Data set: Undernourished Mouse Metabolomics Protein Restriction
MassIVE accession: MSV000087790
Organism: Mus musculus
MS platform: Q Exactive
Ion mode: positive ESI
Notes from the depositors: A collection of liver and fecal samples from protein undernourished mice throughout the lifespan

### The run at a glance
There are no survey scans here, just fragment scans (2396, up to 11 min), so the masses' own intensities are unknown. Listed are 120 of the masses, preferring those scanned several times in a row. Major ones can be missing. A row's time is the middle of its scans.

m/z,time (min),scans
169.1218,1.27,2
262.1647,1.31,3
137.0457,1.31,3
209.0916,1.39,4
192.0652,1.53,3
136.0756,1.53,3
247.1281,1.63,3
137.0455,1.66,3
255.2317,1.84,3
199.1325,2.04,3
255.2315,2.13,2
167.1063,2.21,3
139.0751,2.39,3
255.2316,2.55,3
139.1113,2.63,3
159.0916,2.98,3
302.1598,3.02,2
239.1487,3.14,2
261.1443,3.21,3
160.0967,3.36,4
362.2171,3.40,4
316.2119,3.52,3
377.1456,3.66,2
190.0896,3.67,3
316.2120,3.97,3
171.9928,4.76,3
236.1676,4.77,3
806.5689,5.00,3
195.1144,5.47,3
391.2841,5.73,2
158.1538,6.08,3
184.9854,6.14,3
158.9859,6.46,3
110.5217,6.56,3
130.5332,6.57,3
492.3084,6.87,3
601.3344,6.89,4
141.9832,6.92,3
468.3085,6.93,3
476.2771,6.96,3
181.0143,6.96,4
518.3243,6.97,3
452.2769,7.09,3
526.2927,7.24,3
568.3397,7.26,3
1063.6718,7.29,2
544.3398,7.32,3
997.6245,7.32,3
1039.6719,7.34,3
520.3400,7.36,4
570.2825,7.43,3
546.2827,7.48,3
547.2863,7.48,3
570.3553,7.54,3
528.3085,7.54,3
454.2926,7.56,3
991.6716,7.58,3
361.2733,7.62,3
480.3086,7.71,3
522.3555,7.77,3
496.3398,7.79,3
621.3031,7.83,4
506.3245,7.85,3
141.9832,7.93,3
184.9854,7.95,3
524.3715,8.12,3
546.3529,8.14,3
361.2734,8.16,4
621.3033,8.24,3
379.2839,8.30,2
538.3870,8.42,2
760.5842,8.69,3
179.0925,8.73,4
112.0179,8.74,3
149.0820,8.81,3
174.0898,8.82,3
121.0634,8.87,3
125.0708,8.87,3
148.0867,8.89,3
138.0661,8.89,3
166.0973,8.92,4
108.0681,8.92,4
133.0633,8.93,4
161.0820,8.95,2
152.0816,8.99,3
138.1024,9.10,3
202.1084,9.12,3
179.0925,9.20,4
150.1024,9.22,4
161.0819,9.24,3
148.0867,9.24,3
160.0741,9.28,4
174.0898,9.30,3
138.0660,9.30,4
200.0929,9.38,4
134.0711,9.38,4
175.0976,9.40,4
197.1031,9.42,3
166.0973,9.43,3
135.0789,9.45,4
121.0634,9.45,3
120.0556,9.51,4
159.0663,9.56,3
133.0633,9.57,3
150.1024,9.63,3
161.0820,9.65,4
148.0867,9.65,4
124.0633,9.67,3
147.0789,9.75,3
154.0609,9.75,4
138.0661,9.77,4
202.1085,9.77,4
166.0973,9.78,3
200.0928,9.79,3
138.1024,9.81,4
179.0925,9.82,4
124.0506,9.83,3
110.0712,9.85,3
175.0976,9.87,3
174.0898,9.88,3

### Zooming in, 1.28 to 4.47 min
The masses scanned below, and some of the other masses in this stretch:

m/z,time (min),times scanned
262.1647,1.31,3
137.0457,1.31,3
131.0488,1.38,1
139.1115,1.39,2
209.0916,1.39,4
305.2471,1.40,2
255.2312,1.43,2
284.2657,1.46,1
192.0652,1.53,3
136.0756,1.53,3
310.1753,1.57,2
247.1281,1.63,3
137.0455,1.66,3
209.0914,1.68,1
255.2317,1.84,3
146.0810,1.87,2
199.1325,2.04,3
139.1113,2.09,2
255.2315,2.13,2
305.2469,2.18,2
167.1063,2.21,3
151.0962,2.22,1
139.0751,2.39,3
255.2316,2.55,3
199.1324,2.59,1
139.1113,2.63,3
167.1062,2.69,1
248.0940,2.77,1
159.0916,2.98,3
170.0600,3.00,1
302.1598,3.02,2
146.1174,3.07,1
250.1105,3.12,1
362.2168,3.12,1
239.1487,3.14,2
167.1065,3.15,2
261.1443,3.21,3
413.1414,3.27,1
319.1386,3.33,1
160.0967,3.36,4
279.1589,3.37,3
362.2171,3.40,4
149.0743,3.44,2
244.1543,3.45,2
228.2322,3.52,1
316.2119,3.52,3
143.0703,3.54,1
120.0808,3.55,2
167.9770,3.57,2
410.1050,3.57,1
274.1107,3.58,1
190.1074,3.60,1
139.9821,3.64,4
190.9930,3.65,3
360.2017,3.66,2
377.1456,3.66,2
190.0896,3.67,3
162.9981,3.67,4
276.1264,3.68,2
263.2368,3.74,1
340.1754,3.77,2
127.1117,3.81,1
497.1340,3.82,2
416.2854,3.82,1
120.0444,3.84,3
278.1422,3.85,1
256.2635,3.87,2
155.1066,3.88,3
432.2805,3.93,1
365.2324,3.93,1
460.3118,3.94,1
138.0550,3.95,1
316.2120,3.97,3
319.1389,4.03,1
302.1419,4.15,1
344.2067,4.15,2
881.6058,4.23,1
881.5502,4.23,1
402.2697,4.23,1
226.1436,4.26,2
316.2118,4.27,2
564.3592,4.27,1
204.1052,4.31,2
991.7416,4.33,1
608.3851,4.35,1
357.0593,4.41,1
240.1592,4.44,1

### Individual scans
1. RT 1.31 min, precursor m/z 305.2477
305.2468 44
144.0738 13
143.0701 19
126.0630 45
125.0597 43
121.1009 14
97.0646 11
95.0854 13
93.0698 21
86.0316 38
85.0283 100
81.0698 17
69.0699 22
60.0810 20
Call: Ion formula C20H33O2+; adduct and structure open.

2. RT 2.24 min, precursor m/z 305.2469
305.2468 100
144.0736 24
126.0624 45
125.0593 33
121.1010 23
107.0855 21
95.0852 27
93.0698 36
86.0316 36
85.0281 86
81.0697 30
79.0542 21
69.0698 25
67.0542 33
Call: Ion formula C20H33O2+; adduct and structure open.

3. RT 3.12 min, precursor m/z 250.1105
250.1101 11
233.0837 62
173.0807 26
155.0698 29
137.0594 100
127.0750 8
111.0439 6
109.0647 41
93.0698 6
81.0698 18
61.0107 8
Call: Fragments: 233.0837 C10H17O4S+, 137.0594 C8H9O2+. Ion C10H20NO4S+, likely [M+NH4]+ of C10H16O4S; structure open.

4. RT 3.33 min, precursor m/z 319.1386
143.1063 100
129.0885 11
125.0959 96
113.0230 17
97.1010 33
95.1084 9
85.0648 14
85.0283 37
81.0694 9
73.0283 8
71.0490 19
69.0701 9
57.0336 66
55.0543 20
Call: Ion formula C14H23O8+; adduct and structure open.

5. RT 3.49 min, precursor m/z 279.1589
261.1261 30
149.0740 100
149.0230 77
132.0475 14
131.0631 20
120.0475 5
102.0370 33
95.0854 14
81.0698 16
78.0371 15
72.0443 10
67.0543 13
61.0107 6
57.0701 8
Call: Ion formula C16H23O4+; adduct and structure open. Much of the strong signal is not assigned to this ion.

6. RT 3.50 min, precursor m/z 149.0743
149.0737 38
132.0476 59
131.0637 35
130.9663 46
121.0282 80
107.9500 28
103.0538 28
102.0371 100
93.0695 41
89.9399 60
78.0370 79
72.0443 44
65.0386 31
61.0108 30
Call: Assigned product ions: 132.0476 C5H10NOS+, 102.0371 C4H8NS+, 78.0370 C2H8NS+, 72.0443 C3H6NO+. Likely 3-amino-N-(2-sulfanylethyl)propanamide, NCCC(=O)NCCS (C5H12N2OS, [M+H]+).

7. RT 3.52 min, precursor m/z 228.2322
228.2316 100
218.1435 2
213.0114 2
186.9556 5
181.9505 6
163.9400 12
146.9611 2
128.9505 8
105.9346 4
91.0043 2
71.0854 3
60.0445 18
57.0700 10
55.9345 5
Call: Tentatively N-dodecylacetamide, CCCCCCCCCCCCNC(C)=O or a related isomer (C14H29NO, [M+H]+).

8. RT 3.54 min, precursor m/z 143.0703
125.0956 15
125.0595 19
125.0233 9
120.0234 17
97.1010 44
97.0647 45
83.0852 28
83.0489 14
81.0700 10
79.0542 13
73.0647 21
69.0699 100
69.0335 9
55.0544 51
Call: Peaks explained: 97.0647 C6H9O+, 69.0699 C5H9+, 55.0544 C4H7+. Ion formula C7H11O3+; adduct and structure open.
Chance of each structure: pimelic acid, O=C(O)CCCCCC(=O)O as [M+H-H2O]+ (0.19); 3-methyloxepane-2,7-dione, CC1CCCC(=O)OC1=O as [M+H]+ (0.07); oxocane-2,7-dione, O=C1CCCCC(=O)OC1 as [M+H]+ (0.04); other (0.70)

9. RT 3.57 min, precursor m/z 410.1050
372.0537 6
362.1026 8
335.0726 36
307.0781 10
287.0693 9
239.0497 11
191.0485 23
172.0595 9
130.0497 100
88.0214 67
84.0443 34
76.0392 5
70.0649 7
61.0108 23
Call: Ion C14H24N3O7S2+, likely [M+H]+ of C14H23N3O7S2; structure open.
Chance of each structure for C14H23N3O7S2 [M+H]+: CSCSCC(NC(=O)CCC(NC(C)=O)C(=O)O)C(=O)NCC(=O)O (in silico) (0.20); CSCSCC(NC(=O)C(CCC(=O)O)NC(C)=O)C(=O)NCC(=O)O (0.05); other (0.75)

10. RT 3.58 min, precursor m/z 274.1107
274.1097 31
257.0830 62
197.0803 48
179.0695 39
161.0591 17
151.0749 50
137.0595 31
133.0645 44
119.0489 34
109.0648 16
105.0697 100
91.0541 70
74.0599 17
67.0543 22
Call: Tentative composition C12H20NO4S+.

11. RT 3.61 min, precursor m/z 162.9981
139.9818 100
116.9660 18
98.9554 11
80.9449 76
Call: Reads as inorganic or metal-containing ion.

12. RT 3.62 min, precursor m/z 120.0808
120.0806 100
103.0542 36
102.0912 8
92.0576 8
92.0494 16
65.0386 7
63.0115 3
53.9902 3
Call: Ion formula C8H10N+; adduct and structure open. This scan alone may not settle the call.

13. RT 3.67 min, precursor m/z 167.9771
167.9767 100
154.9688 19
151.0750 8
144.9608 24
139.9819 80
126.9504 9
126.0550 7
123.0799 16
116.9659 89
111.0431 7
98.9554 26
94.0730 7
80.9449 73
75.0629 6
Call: Reads as inorganic or metal-containing ion.

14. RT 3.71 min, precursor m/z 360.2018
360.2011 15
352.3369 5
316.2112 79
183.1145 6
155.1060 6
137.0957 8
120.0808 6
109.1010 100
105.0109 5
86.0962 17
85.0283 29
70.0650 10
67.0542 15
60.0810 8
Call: Tentatively the lipid CAR 10:2;O3 (C17H29NO7, [M+H]+). This scan alone may not settle the call.

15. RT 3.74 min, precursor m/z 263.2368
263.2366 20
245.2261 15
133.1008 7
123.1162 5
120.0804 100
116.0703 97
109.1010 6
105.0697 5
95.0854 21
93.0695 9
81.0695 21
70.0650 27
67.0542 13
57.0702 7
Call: Precursor loses H2O to 245.2261. Small ions: 95.0854 C7H11+, 93.0695 C7H9+, 81.0695 C6H9+, 67.0542 C5H7+, 57.0702 C4H9+.

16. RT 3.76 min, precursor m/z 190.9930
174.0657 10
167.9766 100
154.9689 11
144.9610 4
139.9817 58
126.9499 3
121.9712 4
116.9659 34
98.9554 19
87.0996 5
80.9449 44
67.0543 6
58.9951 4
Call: Reads as inorganic or metal-containing ion.

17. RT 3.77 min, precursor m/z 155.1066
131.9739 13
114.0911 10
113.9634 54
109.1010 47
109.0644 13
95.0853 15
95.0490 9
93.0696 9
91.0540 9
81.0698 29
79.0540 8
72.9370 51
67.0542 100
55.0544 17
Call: Peaks explained: 109.1010 C8H13+, 67.0542 C5H7+. Ion C9H15O2+, likely [M+H]+ of C9H14O2; structure open.

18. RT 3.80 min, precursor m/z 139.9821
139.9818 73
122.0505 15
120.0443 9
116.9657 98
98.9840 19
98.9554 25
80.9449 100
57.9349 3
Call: Reads as inorganic or metal-containing ion.

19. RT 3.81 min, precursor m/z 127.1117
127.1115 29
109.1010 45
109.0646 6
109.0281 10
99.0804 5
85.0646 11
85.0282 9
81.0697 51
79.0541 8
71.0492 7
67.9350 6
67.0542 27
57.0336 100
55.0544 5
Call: Assigned ions: 109.1010 C8H13+, 85.0646 C5H9O+, 81.0697 C6H9+, 79.0541 C6H7+, 67.0542 C5H7+, 57.0336 C3H5O+. Ion formula C8H15O+; adduct and structure open.

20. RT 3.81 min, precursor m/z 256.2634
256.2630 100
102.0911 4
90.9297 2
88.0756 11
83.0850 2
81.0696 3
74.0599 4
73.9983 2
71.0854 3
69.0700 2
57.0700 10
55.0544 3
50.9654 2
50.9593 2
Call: Likely Palmitamide, CCCCCCCCCCCCCCCC(N)=O or a close isomer (C16H33NO, [M+H]+).

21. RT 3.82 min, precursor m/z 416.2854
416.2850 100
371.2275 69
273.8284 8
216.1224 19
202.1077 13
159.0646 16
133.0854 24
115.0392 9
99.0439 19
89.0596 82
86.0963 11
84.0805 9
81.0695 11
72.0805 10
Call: Precursor loses C2H7N to 371.2275. Small ions: 159.0646 C7H11O4+, 133.0854 C6H13O3+, 99.0439 C5H7O2+, 89.0596 C4H9O2+, 81.0695 C6H9+. Commonly read as 133.0854 (polyethylene glycol unit), 89.0596 (polyethylene glycol unit), though other structures fit.

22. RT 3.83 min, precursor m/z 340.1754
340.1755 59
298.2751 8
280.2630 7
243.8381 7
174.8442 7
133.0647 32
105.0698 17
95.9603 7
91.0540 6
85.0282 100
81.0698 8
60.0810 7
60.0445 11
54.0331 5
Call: Assigned ions: 133.0647 C9H9O+, 105.0698 C8H9+, 85.0282 C4H5O2+. Tentative composition C17H26NO6+.

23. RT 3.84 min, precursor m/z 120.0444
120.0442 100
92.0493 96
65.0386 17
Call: Ion C7H6NO+, likely [M+H]+ of C7H5NO; structure open.
Chance of each structure for C7H5NO [M+H]+: 2-Hydroxybenzonitrile, N#Cc1ccccc1O (0.44); 4-Hydroxybenzonitrile, N#Cc1ccc(O)cc1 (0.06); Anthranil, c1ccc2nocc2c1 (0.03); other (0.47)

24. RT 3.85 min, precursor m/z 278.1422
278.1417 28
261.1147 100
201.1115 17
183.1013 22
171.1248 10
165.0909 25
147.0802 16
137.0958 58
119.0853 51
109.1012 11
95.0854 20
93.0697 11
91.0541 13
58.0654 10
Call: Ion C12H24NO4S+, likely [M+NH4]+ of C12H20O4S; structure open.

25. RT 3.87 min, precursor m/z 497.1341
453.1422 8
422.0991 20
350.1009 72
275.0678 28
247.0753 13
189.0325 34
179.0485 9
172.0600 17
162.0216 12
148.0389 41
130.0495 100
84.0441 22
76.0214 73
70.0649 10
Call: Ion C20H25N4O9S+, likely [M+H]+ of C20H24N4O9S; structure open.

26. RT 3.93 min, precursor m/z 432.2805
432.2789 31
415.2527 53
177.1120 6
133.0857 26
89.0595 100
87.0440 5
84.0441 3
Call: Likely Nonaethylene glycol, OCCOCCOCCOCCOCCOCCOCCOCCOCCO (C18H38O10, [M+NH4]+). Likely class: Organooxygen compounds.
Chance of each structure for C18H38O10 [M+NH4]+: Nonaethylene glycol, OCCOCCOCCOCCOCCOCCOCCOCCOCCO (0.86); other (0.14)

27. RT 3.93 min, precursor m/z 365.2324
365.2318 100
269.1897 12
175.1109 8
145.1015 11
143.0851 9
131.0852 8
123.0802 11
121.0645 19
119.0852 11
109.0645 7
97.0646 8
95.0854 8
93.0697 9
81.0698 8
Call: Ion C21H33O5+, likely [M+H]+ of C21H32O5; structure open. Likely class: Steroids and steroid derivatives.
Chance of each structure for C21H32O5 [M+H]+: 20alpha-Dihydrocortisol, CC12CCC(=O)C=C1CCC1C2C(O)CC2(C)C1CCC2(O)C(O)CO (0.46); CC12C(=CC(=O)CC1O)CCC1C2CCC2(C)C1CCC2(O)C(O)CO (0.08); other (0.46)

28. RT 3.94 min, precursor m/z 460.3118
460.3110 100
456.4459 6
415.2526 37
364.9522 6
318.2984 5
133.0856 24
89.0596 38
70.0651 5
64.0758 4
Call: Ion C20H46NO10+, likely [M+NH4]+ of C20H42O10; structure open. This scan alone may not settle the call.
Chance of each structure for C20H42O10 [M+NH4]+: PEG-10EO, CCOCCOCCOCCOCCOCCOCCOCCOCCOCCO (0.29); OCCOCCOCCOCCOCCCCOCCOCCOCCOCCO (0.22); other (0.49)

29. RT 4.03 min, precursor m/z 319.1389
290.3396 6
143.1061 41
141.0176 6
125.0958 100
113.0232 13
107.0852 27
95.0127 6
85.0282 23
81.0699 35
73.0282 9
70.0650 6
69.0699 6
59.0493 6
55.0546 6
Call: Ion formula C14H23O8+; adduct and structure open.

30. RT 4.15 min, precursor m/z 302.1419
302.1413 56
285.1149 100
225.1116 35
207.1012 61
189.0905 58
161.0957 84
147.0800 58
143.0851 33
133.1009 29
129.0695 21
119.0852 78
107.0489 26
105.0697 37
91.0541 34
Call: Ion C14H24NO4S+, likely [M+NH4]+ of C14H20O4S; structure open.

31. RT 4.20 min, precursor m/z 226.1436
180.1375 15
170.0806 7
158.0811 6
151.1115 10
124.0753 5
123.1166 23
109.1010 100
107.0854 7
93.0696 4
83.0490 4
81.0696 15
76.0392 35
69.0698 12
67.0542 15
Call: Fragment formulas: 109.1010 C8H13+, 76.0392 C2H6NO2+. Ion formula C12H20NO3+; adduct and structure open.

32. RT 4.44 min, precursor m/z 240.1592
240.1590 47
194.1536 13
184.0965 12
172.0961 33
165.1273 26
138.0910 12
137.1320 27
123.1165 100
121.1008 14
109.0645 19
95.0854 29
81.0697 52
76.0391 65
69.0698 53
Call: Assigned product ions: 123.1165 C9H15+, 76.0391 C2H6NO2+, 69.0698 C5H9+. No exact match. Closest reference: 3-hydroxynonanoyl glycine, CCCCCCC(O)CC(=O)NCC(=O)O ([M+H-H2O]+ 214.1438), shifted by +26.0157 (+C2H2). Ion formula C13H22NO3+. The scaffold is a hypothesis.

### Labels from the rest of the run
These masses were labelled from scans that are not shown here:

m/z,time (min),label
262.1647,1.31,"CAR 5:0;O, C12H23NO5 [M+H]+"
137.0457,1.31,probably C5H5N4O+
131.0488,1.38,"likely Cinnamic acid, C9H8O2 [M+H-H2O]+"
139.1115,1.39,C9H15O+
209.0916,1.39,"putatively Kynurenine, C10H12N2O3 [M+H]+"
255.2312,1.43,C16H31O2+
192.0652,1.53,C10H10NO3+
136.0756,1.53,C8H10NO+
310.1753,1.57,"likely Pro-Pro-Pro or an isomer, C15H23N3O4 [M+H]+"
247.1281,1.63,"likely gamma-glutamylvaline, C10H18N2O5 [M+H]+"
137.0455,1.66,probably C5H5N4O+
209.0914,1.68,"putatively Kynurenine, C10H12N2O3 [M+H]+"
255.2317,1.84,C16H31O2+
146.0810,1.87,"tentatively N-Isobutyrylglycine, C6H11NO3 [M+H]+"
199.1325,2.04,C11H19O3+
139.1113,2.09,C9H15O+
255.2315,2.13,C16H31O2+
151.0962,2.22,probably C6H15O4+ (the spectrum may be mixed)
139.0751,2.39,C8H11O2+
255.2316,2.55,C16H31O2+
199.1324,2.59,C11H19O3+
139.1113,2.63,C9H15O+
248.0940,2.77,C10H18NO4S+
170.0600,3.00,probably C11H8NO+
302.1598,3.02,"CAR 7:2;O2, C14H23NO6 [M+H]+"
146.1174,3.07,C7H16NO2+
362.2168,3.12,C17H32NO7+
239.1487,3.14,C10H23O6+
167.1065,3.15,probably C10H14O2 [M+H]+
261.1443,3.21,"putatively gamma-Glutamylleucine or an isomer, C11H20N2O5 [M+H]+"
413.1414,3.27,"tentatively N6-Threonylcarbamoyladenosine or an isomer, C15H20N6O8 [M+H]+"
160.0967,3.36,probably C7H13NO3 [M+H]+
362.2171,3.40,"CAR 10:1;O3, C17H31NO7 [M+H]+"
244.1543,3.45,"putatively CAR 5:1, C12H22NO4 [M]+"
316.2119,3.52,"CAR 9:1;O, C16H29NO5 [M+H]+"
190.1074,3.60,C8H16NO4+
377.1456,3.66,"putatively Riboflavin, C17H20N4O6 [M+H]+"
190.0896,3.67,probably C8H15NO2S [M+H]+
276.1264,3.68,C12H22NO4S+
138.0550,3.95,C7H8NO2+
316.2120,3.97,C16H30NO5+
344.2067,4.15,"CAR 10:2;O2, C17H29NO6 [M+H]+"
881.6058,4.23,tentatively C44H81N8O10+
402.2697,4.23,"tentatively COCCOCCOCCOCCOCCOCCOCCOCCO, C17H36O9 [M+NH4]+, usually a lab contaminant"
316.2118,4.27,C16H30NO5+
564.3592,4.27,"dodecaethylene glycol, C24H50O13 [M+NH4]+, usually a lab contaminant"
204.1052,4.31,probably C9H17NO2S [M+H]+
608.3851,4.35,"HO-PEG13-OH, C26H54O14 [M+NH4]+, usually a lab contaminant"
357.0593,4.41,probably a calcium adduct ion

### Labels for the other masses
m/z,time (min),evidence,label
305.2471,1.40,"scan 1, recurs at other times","C20H33O2+ (perhaps background, or a peak's tail)"
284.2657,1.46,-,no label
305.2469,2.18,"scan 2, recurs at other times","C20H33O2+ (perhaps background, or a peak's tail)"
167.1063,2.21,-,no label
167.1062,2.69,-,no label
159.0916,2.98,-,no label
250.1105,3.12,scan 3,probably C10H16O4S [M+NH4]+
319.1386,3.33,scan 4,C14H23O8+
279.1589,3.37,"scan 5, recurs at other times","probably C16H23O4+ (the spectrum may be mixed) (perhaps background, or a peak's tail)"
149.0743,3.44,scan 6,"likely 3-amino-N-(2-sulfanylethyl)propanamide, C5H12N2OS [M+H]+"
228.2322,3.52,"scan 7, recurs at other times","tentatively N-dodecylacetamide or an isomer, C14H29NO [M+H]+, usually a lab contaminant (perhaps background, or a peak's tail)"
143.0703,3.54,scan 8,C7H11O3+
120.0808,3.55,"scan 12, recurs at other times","probably C8H10N+ (perhaps background, or a peak's tail)"
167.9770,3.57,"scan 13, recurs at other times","probably an inorganic or metal-containing ion (perhaps background, or a peak's tail)"
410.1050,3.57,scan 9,probably C14H23N3O7S2 [M+H]+
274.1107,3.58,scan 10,tentatively C12H20NO4S+
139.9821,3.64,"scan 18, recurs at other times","probably an inorganic or metal-containing ion (perhaps background, or a peak's tail)"
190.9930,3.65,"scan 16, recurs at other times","probably an inorganic or metal-containing ion (perhaps background, or a peak's tail)"
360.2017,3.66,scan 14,"tentatively CAR 10:2;O3, C17H29NO7 [M+H]+"
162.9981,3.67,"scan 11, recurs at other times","probably an inorganic or metal-containing ion (perhaps background, or a peak's tail)"
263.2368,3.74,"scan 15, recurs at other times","no label (perhaps background, or a peak's tail)"
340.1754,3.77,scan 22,tentatively C17H26NO6+
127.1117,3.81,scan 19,C8H15O+
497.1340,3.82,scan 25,probably C20H24N4O9S [M+H]+
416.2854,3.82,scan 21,no label
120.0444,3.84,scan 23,probably C7H5NO [M+H]+
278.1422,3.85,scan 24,probably C12H20O4S [M+NH4]+
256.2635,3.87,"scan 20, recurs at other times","likely Palmitamide or an isomer, C16H33NO [M+H]+, usually a lab contaminant (perhaps background, or a peak's tail)"
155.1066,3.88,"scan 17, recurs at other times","probably C9H14O2 [M+H]+ (perhaps background, or a peak's tail)"
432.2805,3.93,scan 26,"likely Nonaethylene glycol, C18H38O10 [M+NH4]+, usually a lab contaminant"
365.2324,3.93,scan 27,probably C21H32O5 [M+H]+
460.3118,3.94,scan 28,probably C20H42O10 [M+NH4]+
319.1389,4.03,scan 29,C14H23O8+
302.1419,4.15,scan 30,probably C14H20O4S [M+NH4]+
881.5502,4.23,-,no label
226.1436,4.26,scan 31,C12H20NO3+
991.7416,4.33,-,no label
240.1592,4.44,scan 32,C13H22NO3+